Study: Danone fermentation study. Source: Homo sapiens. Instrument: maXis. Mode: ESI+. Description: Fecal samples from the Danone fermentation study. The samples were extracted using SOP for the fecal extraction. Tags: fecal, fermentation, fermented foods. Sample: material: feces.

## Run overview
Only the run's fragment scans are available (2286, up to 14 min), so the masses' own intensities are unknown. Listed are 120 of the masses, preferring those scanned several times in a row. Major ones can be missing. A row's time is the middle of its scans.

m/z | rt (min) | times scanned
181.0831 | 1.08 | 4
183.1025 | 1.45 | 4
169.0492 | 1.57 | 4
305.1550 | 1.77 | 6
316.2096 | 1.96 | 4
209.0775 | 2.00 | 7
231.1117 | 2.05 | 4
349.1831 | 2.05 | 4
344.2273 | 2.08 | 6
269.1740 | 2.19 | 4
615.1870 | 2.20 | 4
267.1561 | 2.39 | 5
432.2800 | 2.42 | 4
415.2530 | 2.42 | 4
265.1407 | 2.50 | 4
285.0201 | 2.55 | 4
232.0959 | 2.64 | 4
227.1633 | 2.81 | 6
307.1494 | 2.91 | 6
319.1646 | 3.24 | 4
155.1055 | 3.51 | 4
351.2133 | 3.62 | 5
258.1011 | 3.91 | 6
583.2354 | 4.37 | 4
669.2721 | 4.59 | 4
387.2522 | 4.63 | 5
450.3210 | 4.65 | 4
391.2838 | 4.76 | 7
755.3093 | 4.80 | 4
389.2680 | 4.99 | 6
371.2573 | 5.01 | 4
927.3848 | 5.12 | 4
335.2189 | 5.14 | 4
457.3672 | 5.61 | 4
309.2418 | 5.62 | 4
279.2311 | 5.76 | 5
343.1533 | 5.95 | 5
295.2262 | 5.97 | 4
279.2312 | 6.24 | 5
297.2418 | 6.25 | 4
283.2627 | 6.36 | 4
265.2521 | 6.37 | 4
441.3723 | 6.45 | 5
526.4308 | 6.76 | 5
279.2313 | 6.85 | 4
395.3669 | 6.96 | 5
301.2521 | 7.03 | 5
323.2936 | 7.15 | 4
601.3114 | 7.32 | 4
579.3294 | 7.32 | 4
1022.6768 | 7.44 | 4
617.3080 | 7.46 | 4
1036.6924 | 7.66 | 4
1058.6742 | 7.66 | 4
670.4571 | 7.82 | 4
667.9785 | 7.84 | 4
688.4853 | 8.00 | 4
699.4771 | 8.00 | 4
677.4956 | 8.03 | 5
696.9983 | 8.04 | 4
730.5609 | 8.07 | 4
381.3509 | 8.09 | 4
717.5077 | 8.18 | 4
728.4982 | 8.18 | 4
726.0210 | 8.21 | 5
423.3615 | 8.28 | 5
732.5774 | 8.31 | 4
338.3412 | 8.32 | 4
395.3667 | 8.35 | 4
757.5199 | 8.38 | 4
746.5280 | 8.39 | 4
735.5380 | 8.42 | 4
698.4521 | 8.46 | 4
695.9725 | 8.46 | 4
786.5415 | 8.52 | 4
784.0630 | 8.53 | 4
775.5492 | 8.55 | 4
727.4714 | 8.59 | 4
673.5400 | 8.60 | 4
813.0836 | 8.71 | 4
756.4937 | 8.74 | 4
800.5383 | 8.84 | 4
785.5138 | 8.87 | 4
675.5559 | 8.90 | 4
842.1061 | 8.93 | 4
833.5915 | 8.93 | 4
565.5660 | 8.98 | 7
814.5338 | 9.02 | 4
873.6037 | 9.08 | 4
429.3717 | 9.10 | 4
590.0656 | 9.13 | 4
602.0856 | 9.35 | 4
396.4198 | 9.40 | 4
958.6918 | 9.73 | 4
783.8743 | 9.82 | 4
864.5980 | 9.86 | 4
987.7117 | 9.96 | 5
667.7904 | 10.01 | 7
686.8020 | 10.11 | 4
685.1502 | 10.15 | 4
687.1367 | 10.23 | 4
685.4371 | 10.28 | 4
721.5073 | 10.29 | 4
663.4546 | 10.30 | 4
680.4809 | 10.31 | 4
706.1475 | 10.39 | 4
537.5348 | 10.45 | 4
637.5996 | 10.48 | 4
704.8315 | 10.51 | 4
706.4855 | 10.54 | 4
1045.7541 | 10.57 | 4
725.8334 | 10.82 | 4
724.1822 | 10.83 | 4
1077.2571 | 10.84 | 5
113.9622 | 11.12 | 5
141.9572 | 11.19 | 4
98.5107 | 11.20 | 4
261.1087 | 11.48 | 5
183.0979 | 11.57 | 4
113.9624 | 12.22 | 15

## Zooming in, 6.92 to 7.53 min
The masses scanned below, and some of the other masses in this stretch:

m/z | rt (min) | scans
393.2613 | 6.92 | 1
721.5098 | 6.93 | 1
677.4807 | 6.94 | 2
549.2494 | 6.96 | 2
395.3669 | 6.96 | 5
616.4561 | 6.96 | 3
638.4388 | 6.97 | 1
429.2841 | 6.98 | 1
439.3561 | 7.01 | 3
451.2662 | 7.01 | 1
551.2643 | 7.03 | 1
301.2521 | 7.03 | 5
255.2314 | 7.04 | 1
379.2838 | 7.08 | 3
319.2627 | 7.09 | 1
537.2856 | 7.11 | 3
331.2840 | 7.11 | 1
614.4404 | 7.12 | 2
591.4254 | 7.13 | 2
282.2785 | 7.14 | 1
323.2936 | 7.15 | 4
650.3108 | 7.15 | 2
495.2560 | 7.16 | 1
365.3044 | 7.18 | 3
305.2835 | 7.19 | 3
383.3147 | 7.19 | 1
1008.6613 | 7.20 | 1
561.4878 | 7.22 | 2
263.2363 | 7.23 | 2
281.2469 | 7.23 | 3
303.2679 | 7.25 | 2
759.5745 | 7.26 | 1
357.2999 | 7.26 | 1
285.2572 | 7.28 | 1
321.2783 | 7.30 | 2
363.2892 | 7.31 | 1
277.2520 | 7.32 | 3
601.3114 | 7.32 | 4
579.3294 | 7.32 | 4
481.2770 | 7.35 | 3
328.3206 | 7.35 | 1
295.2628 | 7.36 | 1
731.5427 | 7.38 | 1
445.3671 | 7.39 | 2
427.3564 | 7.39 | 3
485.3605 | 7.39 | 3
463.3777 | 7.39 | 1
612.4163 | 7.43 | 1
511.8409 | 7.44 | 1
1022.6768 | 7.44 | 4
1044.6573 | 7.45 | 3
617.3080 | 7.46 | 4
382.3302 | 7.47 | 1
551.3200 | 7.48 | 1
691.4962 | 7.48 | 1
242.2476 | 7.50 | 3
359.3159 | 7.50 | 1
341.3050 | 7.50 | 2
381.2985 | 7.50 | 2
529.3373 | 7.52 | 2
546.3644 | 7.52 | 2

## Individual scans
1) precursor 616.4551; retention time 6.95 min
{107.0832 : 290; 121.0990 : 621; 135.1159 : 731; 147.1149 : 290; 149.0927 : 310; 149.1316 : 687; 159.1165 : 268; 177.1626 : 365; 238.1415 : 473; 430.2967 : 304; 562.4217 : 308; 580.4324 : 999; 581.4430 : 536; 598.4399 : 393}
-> Ion formula probably C37H62NO6+. Estimated probability 0.65.
Fragment ions:
598.4399: C37H60NO5+ (loss of H2O)
581.4430: C37H59NO4+•
580.4324: C37H58NO4+ (loss of 2 H2O)
562.4217: C37H56NO3+ (loss of 3 H2O)
238.1415: C13H20NO3+
177.1626: C13H21+
159.1165: C12H15+
149.1316: C11H17+
147.1149: C11H15+
135.1159: C10H15+

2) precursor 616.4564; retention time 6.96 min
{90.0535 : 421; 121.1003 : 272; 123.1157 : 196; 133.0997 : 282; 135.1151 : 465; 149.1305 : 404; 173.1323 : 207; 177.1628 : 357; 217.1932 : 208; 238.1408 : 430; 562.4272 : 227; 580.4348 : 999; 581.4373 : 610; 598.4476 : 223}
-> Ion formula probably C37H62NO6+. Estimated probability 0.65.
Fragment ions:
581.4373: C37H59NO4+•
580.4348: C37H58NO4+ (loss of 2 H2O)
238.1408: C13H20NO3+
217.1932: C16H25+
177.1628: C13H21+
173.1323: C13H17+
149.1305: C11H17+
135.1151: C10H15+
133.0997: C10H13+
123.1157: C9H15+
121.1003: C9H13+
90.0535: C3H8NO2+

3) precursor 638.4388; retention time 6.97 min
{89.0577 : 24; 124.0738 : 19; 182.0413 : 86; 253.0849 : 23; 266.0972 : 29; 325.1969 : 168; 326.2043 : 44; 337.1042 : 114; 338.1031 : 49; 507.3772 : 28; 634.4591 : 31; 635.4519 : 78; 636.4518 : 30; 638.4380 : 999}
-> Ion formula probably C39H60NO6+. This scan alone may not settle the call. Estimated probability 0.72.
Fragment ions:
638.4380: C39H60NO6+ (precursor)
507.3772: C34H51O3+
337.1042: C20H17O5+
326.2043: C18H30O5+•
325.1969: C18H29O5+
253.0849: C16H13O3+
124.0738: C7H10NO+

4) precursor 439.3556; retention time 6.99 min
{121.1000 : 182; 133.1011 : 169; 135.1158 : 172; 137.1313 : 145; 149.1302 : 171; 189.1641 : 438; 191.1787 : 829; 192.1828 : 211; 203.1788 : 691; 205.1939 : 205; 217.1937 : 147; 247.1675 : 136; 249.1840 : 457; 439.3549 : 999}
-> Ion formula C30H47O2+; adduct and structure open. Estimated probability 1.00. Likely class: Prenol lipids.
Fragment ions:
439.3549: C30H47O2+ (precursor)
249.1840: C16H25O2+
247.1675: C16H23O2+
217.1937: C16H25+
205.1939: C15H25+
203.1788: C15H23+
191.1787: C14H23+
137.1313: C10H17+
135.1158: C10H15+
133.1011: C10H13+
121.1000: C9H13+

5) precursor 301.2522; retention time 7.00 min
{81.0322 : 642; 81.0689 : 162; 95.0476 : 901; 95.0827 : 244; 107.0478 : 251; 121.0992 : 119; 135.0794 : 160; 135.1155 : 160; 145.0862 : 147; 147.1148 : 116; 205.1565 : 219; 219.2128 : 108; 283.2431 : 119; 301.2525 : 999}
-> Ion formula C21H33O+; adduct and structure open. Estimated probability 0.98.
Fragment ions:
301.2525: C21H33O+ (precursor)
205.1565: C14H21O+ (loss of C7H12)
147.1148: C11H15+
135.1155: C10H15+
135.0794: C9H11O+
121.0992: C9H13+
107.0478: C7H7O+
95.0476: C6H7O+
81.0689: C6H9+
81.0322: C5H5O+

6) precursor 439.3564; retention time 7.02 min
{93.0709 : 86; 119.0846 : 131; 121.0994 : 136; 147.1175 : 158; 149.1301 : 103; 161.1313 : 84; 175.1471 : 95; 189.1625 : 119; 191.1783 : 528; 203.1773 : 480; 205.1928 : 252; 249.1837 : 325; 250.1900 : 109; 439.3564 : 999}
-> Ion formula C30H47O2+; adduct and structure open. Estimated probability 1.00. Likely class: Prenol lipids.
Fragment ions:
439.3564: C30H47O2+ (precursor)
249.1837: C16H25O2+
205.1928: C15H25+
203.1773: C15H23+
191.1783: C14H23+
189.1625: C14H21+
175.1471: C13H19+
161.1313: C12H17+
121.0994: C9H13+
119.0846: C9H11+

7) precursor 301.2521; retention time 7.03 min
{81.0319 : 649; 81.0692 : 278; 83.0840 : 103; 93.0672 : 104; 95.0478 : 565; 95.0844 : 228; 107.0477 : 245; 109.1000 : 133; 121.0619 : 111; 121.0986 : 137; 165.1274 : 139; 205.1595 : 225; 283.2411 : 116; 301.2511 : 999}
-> Ion formula C21H33O+; adduct and structure open. Estimated probability 0.99.
Fragment ions:
301.2511: C21H33O+ (precursor)
283.2411: C21H31+ (loss of H2O)
165.1274: C11H17O+
109.1000: C8H13+
107.0477: C7H7O+
95.0844: C7H11+
95.0478: C6H7O+
83.0840: C6H11+
81.0692: C6H9+
81.0319: C5H5O+

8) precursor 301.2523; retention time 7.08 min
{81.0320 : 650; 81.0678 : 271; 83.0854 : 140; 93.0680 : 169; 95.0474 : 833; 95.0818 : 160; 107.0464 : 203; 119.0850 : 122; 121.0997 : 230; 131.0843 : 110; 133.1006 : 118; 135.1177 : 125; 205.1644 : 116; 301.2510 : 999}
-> Ion formula C21H33O+; adduct and structure open. Estimated probability 0.98.
Chance of each structure for C21H32O [M+H]+:
0.19 2-[(1E,8Z,11Z)-heptadeca-1,8,11-trienyl]furan, CCCCCC=CCC=CCCCCCC=Cc1ccco1
0.81 other
Fragment ions:
301.2510: C21H33O+ (precursor)
133.1006: C10H13+
131.0843: C10H11+
121.0997: C9H13+
119.0850: C9H11+
95.0474: C6H7O+
83.0854: C6H11+
81.0320: C5H5O+

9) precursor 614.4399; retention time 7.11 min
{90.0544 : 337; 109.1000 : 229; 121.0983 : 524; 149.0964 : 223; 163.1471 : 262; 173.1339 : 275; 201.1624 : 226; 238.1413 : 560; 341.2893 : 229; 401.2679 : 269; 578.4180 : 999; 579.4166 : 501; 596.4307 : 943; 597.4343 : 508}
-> Ion formula probably C37H60NO6+. Estimated probability 0.86.
Fragment ions:
597.4343: C37H59NO5+•
596.4307: C37H58NO5+ (loss of H2O)
578.4180: C37H56NO4+ (loss of 2 H2O)
401.2679: C25H37O4+
238.1413: C13H20NO3+
201.1624: C15H21+
163.1471: C12H19+
109.1000: C8H13+
90.0544: C3H8NO2+

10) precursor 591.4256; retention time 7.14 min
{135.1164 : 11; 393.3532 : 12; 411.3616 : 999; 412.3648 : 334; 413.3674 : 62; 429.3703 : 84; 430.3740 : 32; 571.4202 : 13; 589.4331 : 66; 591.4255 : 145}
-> Ion C35H59O7+, likely [M+H]+ of C35H58O7; structure open. Estimated probability 0.95.
Chance of each structure for C35H58O7 [M+H]+:
0.47 CCC(CCC(C)C1CCC2C3C(=O)C=C4CC(OC5OC(CO)C(O)C(O)C5O)CCC4(C)C3CCC12C)C(C)C
0.53 other
Fragment ions:
591.4255: C35H59O7+ (precursor)
429.3703: C29H49O2+
411.3616: C29H47O+

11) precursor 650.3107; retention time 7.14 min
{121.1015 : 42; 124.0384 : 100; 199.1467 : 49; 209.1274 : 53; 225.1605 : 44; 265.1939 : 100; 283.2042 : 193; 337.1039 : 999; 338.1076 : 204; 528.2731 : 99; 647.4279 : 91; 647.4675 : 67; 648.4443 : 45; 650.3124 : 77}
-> Ion C40H44NO7+, likely [M+H]+ of C40H43NO7; structure open. Estimated probability 0.90. Likely class: Prenol lipids.
Chance of each structure for C40H43NO7 [M+H]+:
0.48 CC1=CC(OC(=O)c2ccccc2)C2(COC(=O)c3ccccc3)CCC(=C(C)C)C2C(OC(=O)c2cccnc2)CC2(C)OC2CC1
0.52 other
Fragment ions:
650.3124: C40H44NO7+ (precursor)
528.2731: C33H38NO5+
337.1039: C20H17O5+
283.2042: C20H27O+
265.1939: C20H25+
199.1467: C15H19+
124.0384: C6H6NO2+
121.1015: C9H13+

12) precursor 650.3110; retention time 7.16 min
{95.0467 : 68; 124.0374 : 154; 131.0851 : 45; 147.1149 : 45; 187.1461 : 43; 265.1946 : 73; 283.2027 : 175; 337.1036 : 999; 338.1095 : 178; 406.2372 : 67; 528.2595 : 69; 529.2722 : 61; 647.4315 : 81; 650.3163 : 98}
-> Ion C40H44NO7+, likely [M+H]+ of C40H43NO7; structure open. Estimated probability 0.90. Likely class: Prenol lipids.
Chance of each structure for C40H43NO7 [M+H]+:
0.48 CC1=CC(OC(=O)c2ccccc2)C2(COC(=O)c3ccccc3)CCC(=C(C)C)C2C(OC(=O)c2cccnc2)CC2(C)OC2CC1
0.52 other
Fragment ions:
529.2722: C37H37O3+
406.2372: C26H32NO3+
337.1036: C20H17O5+
283.2027: C20H27O+
265.1946: C20H25+
187.1461: C14H19+
147.1149: C11H15+
131.0851: C10H11+
124.0374: C6H6NO2+

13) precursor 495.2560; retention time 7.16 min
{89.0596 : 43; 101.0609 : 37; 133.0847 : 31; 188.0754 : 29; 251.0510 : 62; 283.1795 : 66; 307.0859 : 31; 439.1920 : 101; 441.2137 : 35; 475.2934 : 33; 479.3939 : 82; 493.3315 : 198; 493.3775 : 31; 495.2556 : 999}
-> Losses from the precursor: C4H8 to 439.1920. Low-mass fragments fit 89.0596 C4H9O2+. Often a marker: 89.0596 (polyethylene glycol unit); isomers are possible.

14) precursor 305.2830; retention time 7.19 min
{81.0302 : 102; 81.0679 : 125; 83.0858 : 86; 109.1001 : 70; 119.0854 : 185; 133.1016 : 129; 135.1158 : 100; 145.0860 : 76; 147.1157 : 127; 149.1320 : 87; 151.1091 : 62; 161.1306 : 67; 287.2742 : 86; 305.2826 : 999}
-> A weak lead: FA 21:2, C21H38O2, [M+H-H2O]+.

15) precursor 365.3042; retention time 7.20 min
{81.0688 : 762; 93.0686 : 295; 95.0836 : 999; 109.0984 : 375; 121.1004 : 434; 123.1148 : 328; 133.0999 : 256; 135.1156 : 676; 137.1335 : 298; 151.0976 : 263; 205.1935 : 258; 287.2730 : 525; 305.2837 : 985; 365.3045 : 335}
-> Ion formula C23H41O3+; adduct and structure open. Estimated probability 1.00.
Fragment ions:
365.3045: C23H41O3+ (precursor)
305.2837: C21H37O+ (loss of C2H4O2)
287.2730: C21H35+ (loss of C2H6O3)
205.1935: C15H25+
135.1156: C10H15+
133.0999: C10H13+
121.1004: C9H13+
93.0686: C7H9+
81.0688: C6H9+

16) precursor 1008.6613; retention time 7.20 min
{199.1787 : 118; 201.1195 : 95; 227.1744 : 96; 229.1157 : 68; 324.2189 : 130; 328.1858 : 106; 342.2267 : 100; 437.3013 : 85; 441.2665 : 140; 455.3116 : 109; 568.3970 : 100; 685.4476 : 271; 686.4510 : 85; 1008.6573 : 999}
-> Ion C51H90N7O13+, likely [M+H]+ of C51H89N7O13; structure open. Estimated probability 0.96.
Chance of each structure for C51H89N7O13 [M+H]+:
0.29 Surfactin A, CC(C)CCCCCCCC1CC(=O)NC(CCC(=O)O)C(=O)NC(CC(C)C)C(=O)NC(CC(C)C)C(=O)NC(C(C)C)C(=O)NC(CC(=O)O)C(=O)NC(CC(C)C)C(=O)NC(CC(C)C)C(=O)O1
0.13 CCC(C)C1NC(=O)C(CC(C)C)NC(=O)C(CC(=O)O)NC(=O)C(C(C)C)NC(=O)C(CC(C)C)NC(=O)C(CC(C)C)NC(=O)C(CCC(=O)O)NC(=O)CC(CCCCCCCC(C)C)OC1=O
0.10 CCC(C)CCCCCCC1CC(=O)NC(CCC(=O)O)C(=O)NC(CC(C)C)C(=O)NC(CC(C)C)C(=O)NC(C(C)C)C(=O)NC(CC(=O)O)C(=O)NC(CC(C)C)C(=O)NC(CC(C)C)C(=O)O1
0.08 CCC(C)CCCCCCC1CC(=O)NC(CCC(=O)O)C(=O)NC(CC(C)C)C(=O)NC(CC(C)C)C(=O)NC(C(C)C)C(=O)NC(CC(=O)O)C(=O)NC(CC(C)C)C(=O)NC(C(C)CC)C(=O)O1
0.40 other
Fragment ions:
1008.6573: C51H90N7O13+ (precursor)
324.2189: C21H28N2O+•
229.1157: C10H17N2O4+
227.1744: C12H23N2O2+
199.1787: C11H23N2O+

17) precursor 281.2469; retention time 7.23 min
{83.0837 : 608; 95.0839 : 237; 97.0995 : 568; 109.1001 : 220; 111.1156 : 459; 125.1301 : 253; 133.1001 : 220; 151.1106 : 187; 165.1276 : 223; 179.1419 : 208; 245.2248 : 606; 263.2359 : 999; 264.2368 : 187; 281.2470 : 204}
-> Ion C18H33O2+, likely [M+H]+ of C18H32O2; structure open. Estimated probability 0.84. Likely class: Fatty Acyls.
Fragment ions:
281.2470: C18H33O2+ (precursor)
263.2359: C18H31O+ (loss of H2O)
245.2248: C18H29+ (loss of 2 H2O)
179.1419: C12H19O+
151.1106: C10H15O+
133.1001: C10H13+
111.1156: C8H15+
109.1001: C8H13+
97.0995: C7H13+
95.0839: C7H11+

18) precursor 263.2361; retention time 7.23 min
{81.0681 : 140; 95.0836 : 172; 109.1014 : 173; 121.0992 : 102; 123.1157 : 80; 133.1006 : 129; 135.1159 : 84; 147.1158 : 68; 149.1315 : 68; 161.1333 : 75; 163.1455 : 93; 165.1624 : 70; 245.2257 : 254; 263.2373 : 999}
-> Elutes with scan 17, and together they fit one molecule, C18H32O2, as [M+H]+ there and [M+H-H2O]+ here. So this ion is probably C18H31O+.
Fragment ions:
263.2373: C18H31O+ (precursor)
245.2257: C18H29+ (loss of H2O)
165.1624: C12H21+ (loss of C6H10O)
149.1315: C11H17+
147.1158: C11H15+
135.1159: C10H15+
133.1006: C10H13+
123.1157: C9H15+
109.1014: C8H13+

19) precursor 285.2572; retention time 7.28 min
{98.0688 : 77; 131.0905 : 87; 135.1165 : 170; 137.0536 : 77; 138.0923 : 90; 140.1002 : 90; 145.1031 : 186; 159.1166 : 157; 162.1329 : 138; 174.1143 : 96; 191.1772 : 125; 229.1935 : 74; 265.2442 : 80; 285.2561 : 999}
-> Ion formula probably C21H33+. This scan alone may not settle the call.

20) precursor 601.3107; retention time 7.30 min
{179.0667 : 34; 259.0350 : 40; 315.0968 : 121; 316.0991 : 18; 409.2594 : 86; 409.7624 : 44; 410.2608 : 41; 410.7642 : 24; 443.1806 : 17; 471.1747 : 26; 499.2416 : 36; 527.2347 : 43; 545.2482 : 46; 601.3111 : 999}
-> Ion C28H51NaO10P+, likely [M+Na]+ of C28H51O10P; structure open. This scan alone may not settle the call. Estimated probability 0.79.
Fragment ions:
601.3111: C28H51NaO10P+ (precursor)
545.2482: C24H43NaO10P+ (loss of C4H8)
527.2347: C24H41NaO9P+ (loss of C4H10O)
471.1747: C20H33NaO9P+
443.1806: C19H33NaO8P+
179.0667: C8H12NaO3+

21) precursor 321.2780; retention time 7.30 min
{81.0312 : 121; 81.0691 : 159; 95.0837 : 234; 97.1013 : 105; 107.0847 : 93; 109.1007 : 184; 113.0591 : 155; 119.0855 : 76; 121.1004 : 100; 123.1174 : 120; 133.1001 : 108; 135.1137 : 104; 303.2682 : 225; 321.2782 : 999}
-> Ion formula C21H37O2+; adduct and structure open. Estimated probability 1.00.
Fragment ions:
321.2782: C21H37O2+ (precursor)
303.2682: C21H35O+ (loss of H2O)
133.1001: C10H13+
121.1004: C9H13+
119.0855: C9H11+
113.0591: C6H9O2+
109.1007: C8H13+
107.0847: C8H11+
97.1013: C7H13+
81.0691: C6H9+

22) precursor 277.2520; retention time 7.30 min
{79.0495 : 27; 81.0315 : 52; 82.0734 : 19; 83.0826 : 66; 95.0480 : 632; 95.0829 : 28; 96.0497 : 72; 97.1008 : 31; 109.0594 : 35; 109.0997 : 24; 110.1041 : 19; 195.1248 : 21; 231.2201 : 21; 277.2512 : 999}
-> Ion formula C19H33O+; adduct and structure open. This scan alone may not settle the call. Estimated probability 0.97.
Chance of each structure for C19H32O [M+H]+:
0.10 2-pentadec-14-enylfuran, C=CCCCCCCCCCCCCCc1ccco1
0.90 other
Fragment ions:
277.2512: C19H33O+ (precursor)
97.1008: C7H13+
95.0480: C6H7O+

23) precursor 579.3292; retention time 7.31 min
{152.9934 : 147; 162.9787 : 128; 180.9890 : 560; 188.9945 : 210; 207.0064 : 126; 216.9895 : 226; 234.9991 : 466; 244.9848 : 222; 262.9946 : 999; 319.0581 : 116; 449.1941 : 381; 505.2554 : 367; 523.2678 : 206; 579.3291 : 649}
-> Elutes with scan 20, and the two masses fit one molecule, C28H51O10P, as [M+Na]+ there and [M+H]+ here. The ion is then C28H52O10P+.
Chance of each structure for C28H51O10P [M+H]+:
0.18 CCCCOC(=O)CC(C(=O)OCCCC)P(=O)(OCCCC)C(CC(=O)OCCCC)C(=O)OCCCC (in silico)
0.82 other
Fragment ions:
579.3291: C28H52O10P+ (precursor)
505.2554: C24H42O9P+ (loss of C4H10O)
234.9991: C7H8O7P+
216.9895: C7H6O6P+
188.9945: C6H6O5P+
180.9890: C4H6O6P+
162.9787: C4H4O5P+
152.9934: C3H6O5P+

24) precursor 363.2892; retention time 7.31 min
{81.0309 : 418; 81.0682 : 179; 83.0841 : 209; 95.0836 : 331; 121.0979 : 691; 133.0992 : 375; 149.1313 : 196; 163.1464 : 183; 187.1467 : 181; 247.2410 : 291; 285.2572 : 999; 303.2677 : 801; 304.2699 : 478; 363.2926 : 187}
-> Ion formula probably C23H39O3+. This scan alone may not settle the call. Estimated probability 0.86.
Fragment ions:
303.2677: C21H35O+ (loss of C2H4O2)
285.2572: C21H33+ (loss of C2H6O3)
247.2410: C18H31+
187.1467: C14H19+
163.1464: C12H19+
149.1313: C11H17+
133.0992: C10H13+
83.0841: C6H11+
81.0682: C6H9+

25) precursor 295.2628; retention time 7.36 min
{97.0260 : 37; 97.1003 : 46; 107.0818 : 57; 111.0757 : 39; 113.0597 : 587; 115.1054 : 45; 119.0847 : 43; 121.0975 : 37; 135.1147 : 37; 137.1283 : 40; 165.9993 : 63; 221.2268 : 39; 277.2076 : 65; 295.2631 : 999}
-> Ion formula probably C19H35O2+. Estimated probability 0.86.
Chance of each structure for C19H34O2 [M+H]+:
0.16 butan-2-yl (2E,4E)-3,7,11-trimethyldodeca-2,4-dienoate, CCC(C)OC(=O)C=C(C)C=CCC(C)CCCC(C)C
0.14 2-methylpropyl (2E,4E)-3,7,11-trimethyldodeca-2,4-dienoate, CC(C=CCC(C)CCCC(C)C)=CC(=O)OCC(C)C
0.06 propyl 3,7,11-trimethyltrideca-2,4-dienoate, CCCOC(=O)C=C(C)C=CCC(C)CCCC(C)CC
0.05 Sterculic acid, CCCCCCCCC1=C(CCCCCCCC(=O)O)C1
0.04 [(2E)-3,7-dimethylocta-2,6-dienyl] nonanoate, CCCCCCCCC(=O)OCC=C(C)CCC=C(C)C
0.55 other
Fragment ions:
295.2631: C19H35O2+ (precursor)
119.0847: C9H11+
113.0597: C6H9O2+
97.1003: C7H13+

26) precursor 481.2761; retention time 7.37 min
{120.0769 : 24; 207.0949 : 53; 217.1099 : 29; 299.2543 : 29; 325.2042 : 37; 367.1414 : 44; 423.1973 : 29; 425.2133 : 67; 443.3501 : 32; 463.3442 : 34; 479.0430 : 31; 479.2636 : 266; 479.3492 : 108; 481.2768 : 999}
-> Ion formula probably C24H42NaO8+. Another ion of the same compound would help confirm this.

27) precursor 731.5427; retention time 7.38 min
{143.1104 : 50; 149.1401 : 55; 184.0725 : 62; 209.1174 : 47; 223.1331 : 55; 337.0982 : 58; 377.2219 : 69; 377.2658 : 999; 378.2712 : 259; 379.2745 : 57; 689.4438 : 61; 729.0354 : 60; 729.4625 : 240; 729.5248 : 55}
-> Ion formula probably C42H76NaO8+. This scan alone may not settle the call. Estimated probability 0.69.

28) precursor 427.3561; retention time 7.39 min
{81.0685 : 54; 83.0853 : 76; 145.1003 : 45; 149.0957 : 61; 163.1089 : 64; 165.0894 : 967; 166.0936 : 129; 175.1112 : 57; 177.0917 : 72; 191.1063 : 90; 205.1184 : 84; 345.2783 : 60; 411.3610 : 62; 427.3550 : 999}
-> Ion C29H47O2+, likely [M+H]+ of C29H46O2; structure open. Estimated probability 0.76. Likely class: Prenol lipids.
Chance of each structure for C29H46O2 [M+H]+:
0.45 CC(C)=CCCC(C)=CCCC(C)CCCC1(C)CCc2c(C)c(O)c(C)c(C)c2O1
0.07 C=CC(C(C)CCC=C(C)CCCC(C)C)C1(C)CCc2c(C)c(O)c(C)c(C)c2O1
0.06 CC(C)=CCCC(C)=CCCC(C)=CCCC(C)CCc1c(C)c(O)c(C)c(C)c1O
0.42 other
Fragment ions:
427.3550: C29H47O2+ (precursor)
345.2783: C23H37O2+ (loss of C6H10)
191.1063: C12H15O2+
175.1112: C12H15O+
165.0894: C10H13O2+
149.0957: C10H13O+
145.1003: C11H13+
83.0853: C6H11+
81.0685: C6H9+

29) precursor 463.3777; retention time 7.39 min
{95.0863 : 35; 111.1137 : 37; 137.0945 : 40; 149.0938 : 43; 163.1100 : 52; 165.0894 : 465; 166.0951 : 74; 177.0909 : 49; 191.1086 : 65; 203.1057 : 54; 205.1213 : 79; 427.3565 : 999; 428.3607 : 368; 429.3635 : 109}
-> Tentatively Cc1c(C)c2c(c(C)c1O)CCC(C)(CCCC(C)CCCC(C)(O)CCCC(C)(C)O)O2 or a related isomer (C29H50O4, [M+H]+). Estimated probability 0.51. Likely class: Prenol lipids.
Chance of each structure for C29H50O4 [M+H]+:
0.37 Cc1c(C)c2c(c(C)c1O)CCC(C)(CCCC(C)CCCC(C)(O)CCCC(C)(C)O)O2
0.10 CC1=C(C)C(=O)C(CCC(C)(O)CCCC(C)CCCC(C)CCCC(C)(C)O)=C(C)C1=O
0.09 Cc1c(C)c2c(c(C)c1O)CCC(C)(CCCC(C)CC(O)CC(C)CCCC(C)(C)O)O2
0.04 Cc1c(C)c2c(c(C)c1O)CC(O)C(C)(CCCC(C)CCCC(C)CCCC(C)CO)O2 (in silico)
0.40 other
Fragment ions:
427.3565: C29H47O2+ (loss of 2 H2O)
205.1213: C13H17O2+
203.1057: C13H15O2+
177.0909: C11H13O2+
165.0894: C10H13O2+
163.1100: C11H15O+
137.0945: C9H13O+

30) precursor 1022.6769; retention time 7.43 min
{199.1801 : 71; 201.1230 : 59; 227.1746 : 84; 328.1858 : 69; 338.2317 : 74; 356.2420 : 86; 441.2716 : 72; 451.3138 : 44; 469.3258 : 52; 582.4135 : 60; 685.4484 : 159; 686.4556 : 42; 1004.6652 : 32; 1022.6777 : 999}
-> [M+H]+ of C52H91N7O13. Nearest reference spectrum Surfactin B, CC(C)CCCCCCCCC1CC(=O)NC(CCC(=O)O)C(=O)NC(CC(C)C)C(=O)NC(CC(C)C)C(=O)NC(C(C)C)C(=O)NC(CC(=O)O)C(=O)NC(CC(C)C)C(=O)NC(CC(C)C)C(=O)O1; the fit is partial, so an isomer is as likely. The spectrum does not place double bonds or branches. Compound class: Organic acids and derivatives / Peptidomimetics.
Fragment ions:
1022.6777: C52H92N7O13+ (precursor)
227.1746: C12H23N2O2+

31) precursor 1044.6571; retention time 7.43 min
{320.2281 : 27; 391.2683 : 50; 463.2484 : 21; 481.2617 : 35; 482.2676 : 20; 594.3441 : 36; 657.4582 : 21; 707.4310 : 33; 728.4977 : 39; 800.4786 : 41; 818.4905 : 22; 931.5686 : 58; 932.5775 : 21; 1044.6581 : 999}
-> Elutes with scan 30, and the two masses fit one molecule, C52H91N7O13, as [M+H]+ there and [M+Na]+ here. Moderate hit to Surfactin B, CC(C)CCCCCCCCC1CC(=O)NC(CCC(=O)O)C(=O)NC(CC(C)C)C(=O)NC(CC(C)C)C(=O)NC(C(C)C)C(=O)NC(CC(=O)O)C(=O)NC(CC(C)C)C(=O)NC(CC(C)C)C(=O)O1; C52H91N7O13 as [M+Na]+. The formula is firmer than the structure. Branching and double-bond position are not determined by this spectrum. Class: Peptidomimetics.

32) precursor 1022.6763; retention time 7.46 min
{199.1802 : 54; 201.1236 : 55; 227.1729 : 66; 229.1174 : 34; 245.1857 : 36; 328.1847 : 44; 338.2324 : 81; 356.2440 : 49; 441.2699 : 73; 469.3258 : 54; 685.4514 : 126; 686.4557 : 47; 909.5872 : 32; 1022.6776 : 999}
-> Tentative: Surfactin B (C52H91N7O13, [M+H]+), CC(C)CCCCCCCCC1CC(=O)NC(CCC(=O)O)C(=O)NC(CC(C)C)C(=O)NC(CC(C)C)C(=O)NC(C(C)C)C(=O)NC(CC(=O)O)C(=O)NC(CC(C)C)C(=O)NC(CC(C)C)C(=O)O1, or a close isomer. The spectrum does not place double bonds or branches. (Organic acids and derivatives > Peptidomimetics).
Fragment ions:
1022.6776: C52H92N7O13+ (precursor)
245.1857: C12H25N2O3+
227.1729: C12H23N2O2+

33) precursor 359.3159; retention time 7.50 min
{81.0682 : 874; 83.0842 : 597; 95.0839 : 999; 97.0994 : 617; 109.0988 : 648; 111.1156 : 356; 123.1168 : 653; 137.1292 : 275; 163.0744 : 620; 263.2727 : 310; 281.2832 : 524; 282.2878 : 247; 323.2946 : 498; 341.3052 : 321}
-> Ion C21H43O4+, likely [M+H]+ of C21H42O4; structure open. Estimated probability 0.96. Likely class: Fatty Acyls.
Chance of each structure for C21H42O4 [M+H]+:
0.15 CCCCCCCCCCCCCCCC(O)CC(O)COC(C)=O (in silico)
0.85 other
Fragment ions:
341.3052: C21H41O3+ (loss of H2O)
323.2946: C21H39O2+ (loss of 2 H2O)
281.2832: C19H37O+ (loss of C2H6O3)
263.2727: C19H35+
123.1168: C9H15+
111.1156: C8H15+
95.0839: C7H11+
83.0842: C6H11+
81.0682: C6H9+

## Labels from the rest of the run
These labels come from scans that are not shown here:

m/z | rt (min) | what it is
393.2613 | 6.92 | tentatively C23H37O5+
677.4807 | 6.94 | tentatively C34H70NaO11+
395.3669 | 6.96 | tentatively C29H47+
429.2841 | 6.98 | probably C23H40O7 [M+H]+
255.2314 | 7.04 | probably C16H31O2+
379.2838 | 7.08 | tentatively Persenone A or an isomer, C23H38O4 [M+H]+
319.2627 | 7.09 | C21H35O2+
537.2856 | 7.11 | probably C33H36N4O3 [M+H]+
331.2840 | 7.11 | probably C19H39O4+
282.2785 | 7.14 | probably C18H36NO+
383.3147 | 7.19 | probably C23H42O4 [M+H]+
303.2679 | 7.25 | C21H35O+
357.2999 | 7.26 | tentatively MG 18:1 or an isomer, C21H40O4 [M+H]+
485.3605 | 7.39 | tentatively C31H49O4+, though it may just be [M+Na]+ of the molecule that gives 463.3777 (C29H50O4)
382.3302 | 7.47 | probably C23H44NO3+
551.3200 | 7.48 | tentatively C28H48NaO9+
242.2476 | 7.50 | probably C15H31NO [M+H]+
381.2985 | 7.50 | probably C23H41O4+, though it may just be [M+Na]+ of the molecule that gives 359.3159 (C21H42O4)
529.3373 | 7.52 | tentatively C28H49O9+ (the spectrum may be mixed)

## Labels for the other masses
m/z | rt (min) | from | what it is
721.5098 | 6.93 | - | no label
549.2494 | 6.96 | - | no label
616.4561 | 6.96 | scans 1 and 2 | tentatively C37H62NO6+
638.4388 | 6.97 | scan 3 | tentatively C39H60NO6+
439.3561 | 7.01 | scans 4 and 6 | C30H47O2+
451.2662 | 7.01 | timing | probably [M+Na]+ of the molecule that gives 429.2841 (C23H40O7)
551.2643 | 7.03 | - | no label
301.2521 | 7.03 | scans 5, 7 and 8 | C21H33O+
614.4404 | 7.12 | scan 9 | tentatively C37H60NO6+
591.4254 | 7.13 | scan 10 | probably C35H58O7 [M+H]+
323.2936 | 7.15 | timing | probably [M+H]+ of the molecule that gives 305.2835 (tentatively FA 21:2)
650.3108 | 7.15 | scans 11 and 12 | probably C40H43NO7 [M+H]+
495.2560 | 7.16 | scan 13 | no label
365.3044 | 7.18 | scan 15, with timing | probably [M+H-H2O]+ of the molecule that gives 383.3147 (C23H42O4)
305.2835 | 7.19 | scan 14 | tentatively FA 21:2, C21H38O2 [M+H-H2O]+
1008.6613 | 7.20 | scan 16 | probably C51H89N7O13 [M+H]+
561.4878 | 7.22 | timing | probably [2M+H]+ of the molecule that gives 281.2469 (C18H32O2)
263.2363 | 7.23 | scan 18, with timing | probably [M+H-H2O]+ of the molecule that gives 281.2469 (C18H32O2)
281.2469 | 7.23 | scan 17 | probably C18H32O2 [M+H]+
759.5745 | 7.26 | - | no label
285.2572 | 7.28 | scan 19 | tentatively C21H33+
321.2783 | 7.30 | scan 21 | C21H37O2+
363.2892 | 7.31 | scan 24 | tentatively C23H39O3+
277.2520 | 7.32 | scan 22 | probably C19H33O+
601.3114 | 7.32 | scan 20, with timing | probably [M+Na]+ of the molecule that gives 579.3294 (C28H51O10P)
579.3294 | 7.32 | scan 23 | probably C28H51O10P [M+H]+
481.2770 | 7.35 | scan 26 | tentatively C24H42NaO8+
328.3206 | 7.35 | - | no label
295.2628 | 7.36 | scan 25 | tentatively C19H35O2+
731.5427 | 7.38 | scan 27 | tentatively C42H76NaO8+
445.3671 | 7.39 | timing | probably [M+H-H2O]+ of the molecule that gives 463.3777 (C29H50O4)
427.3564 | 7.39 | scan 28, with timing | probably [M+H-2H2O]+ of the molecule that gives 463.3777 (C29H50O4)
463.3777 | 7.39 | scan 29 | tentatively Cc1c(C)c2c(c(C)c1O)CCC(C)(CCCC(C)CCCC(C)(O)CCCC(C)(C)O)O2 or an isomer, C29H50O4 [M+H]+
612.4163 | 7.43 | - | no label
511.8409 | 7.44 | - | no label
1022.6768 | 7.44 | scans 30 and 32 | tentatively Surfactin B or an isomer, C52H91N7O13 [M+H]+
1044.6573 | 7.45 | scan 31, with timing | probably [M+Na]+ of the molecule that gives 1022.6768 (tentatively Surfactin B or an isomer)
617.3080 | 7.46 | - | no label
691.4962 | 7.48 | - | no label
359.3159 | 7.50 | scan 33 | probably C21H42O4 [M+H]+
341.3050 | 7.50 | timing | probably [M+H-H2O]+ of the molecule that gives 359.3159 (C21H42O4)
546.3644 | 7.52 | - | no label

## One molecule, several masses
- At 6.98 min, 2 masses probably come from one molecule, C23H40O7: 429.2841 [M+H]+ and 451.2662 [M+Na]+.
- At 7.19 min, 2 masses probably come from one molecule, tentatively FA 21:2 (C21H38O2): 305.2835 [M+H-H2O]+ and 323.2936 [M+H]+.
- At 7.19 min, 2 masses probably come from one molecule, C23H42O4: 383.3147 [M+H]+ and 365.3044 [M+H-H2O]+.
- At 7.23 min, 3 masses probably come from one molecule, C18H32O2: 281.2469 [M+H]+, 263.2363 [M+H-H2O]+ and 561.4878 [2M+H]+.
- At 7.32 min, 2 masses probably come from one molecule, C28H51O10P: 579.3294 [M+H]+ and 601.3114 [M+Na]+.
- At 7.39 min, 3 masses probably come from one molecule, tentatively Cc1c(C)c2c(c(C)c1O)CCC(C)(CCCC(C)CCCC(C)(O)CCCC(C)(C)O)O2 or an isomer (C29H50O4): 463.3777 [M+H]+, 445.3671 [M+H-H2O]+ and 427.3564 [M+H-2H2O]+.
- At 7.44 min, 2 masses probably come from one molecule, tentatively Surfactin B or an isomer (C52H91N7O13): 1022.6768 [M+H]+ and 1044.6573 [M+Na]+.
- At 7.50 min, 2 masses probably come from one molecule, C21H42O4: 359.3159 [M+H]+ and 341.3050 [M+H-H2O]+.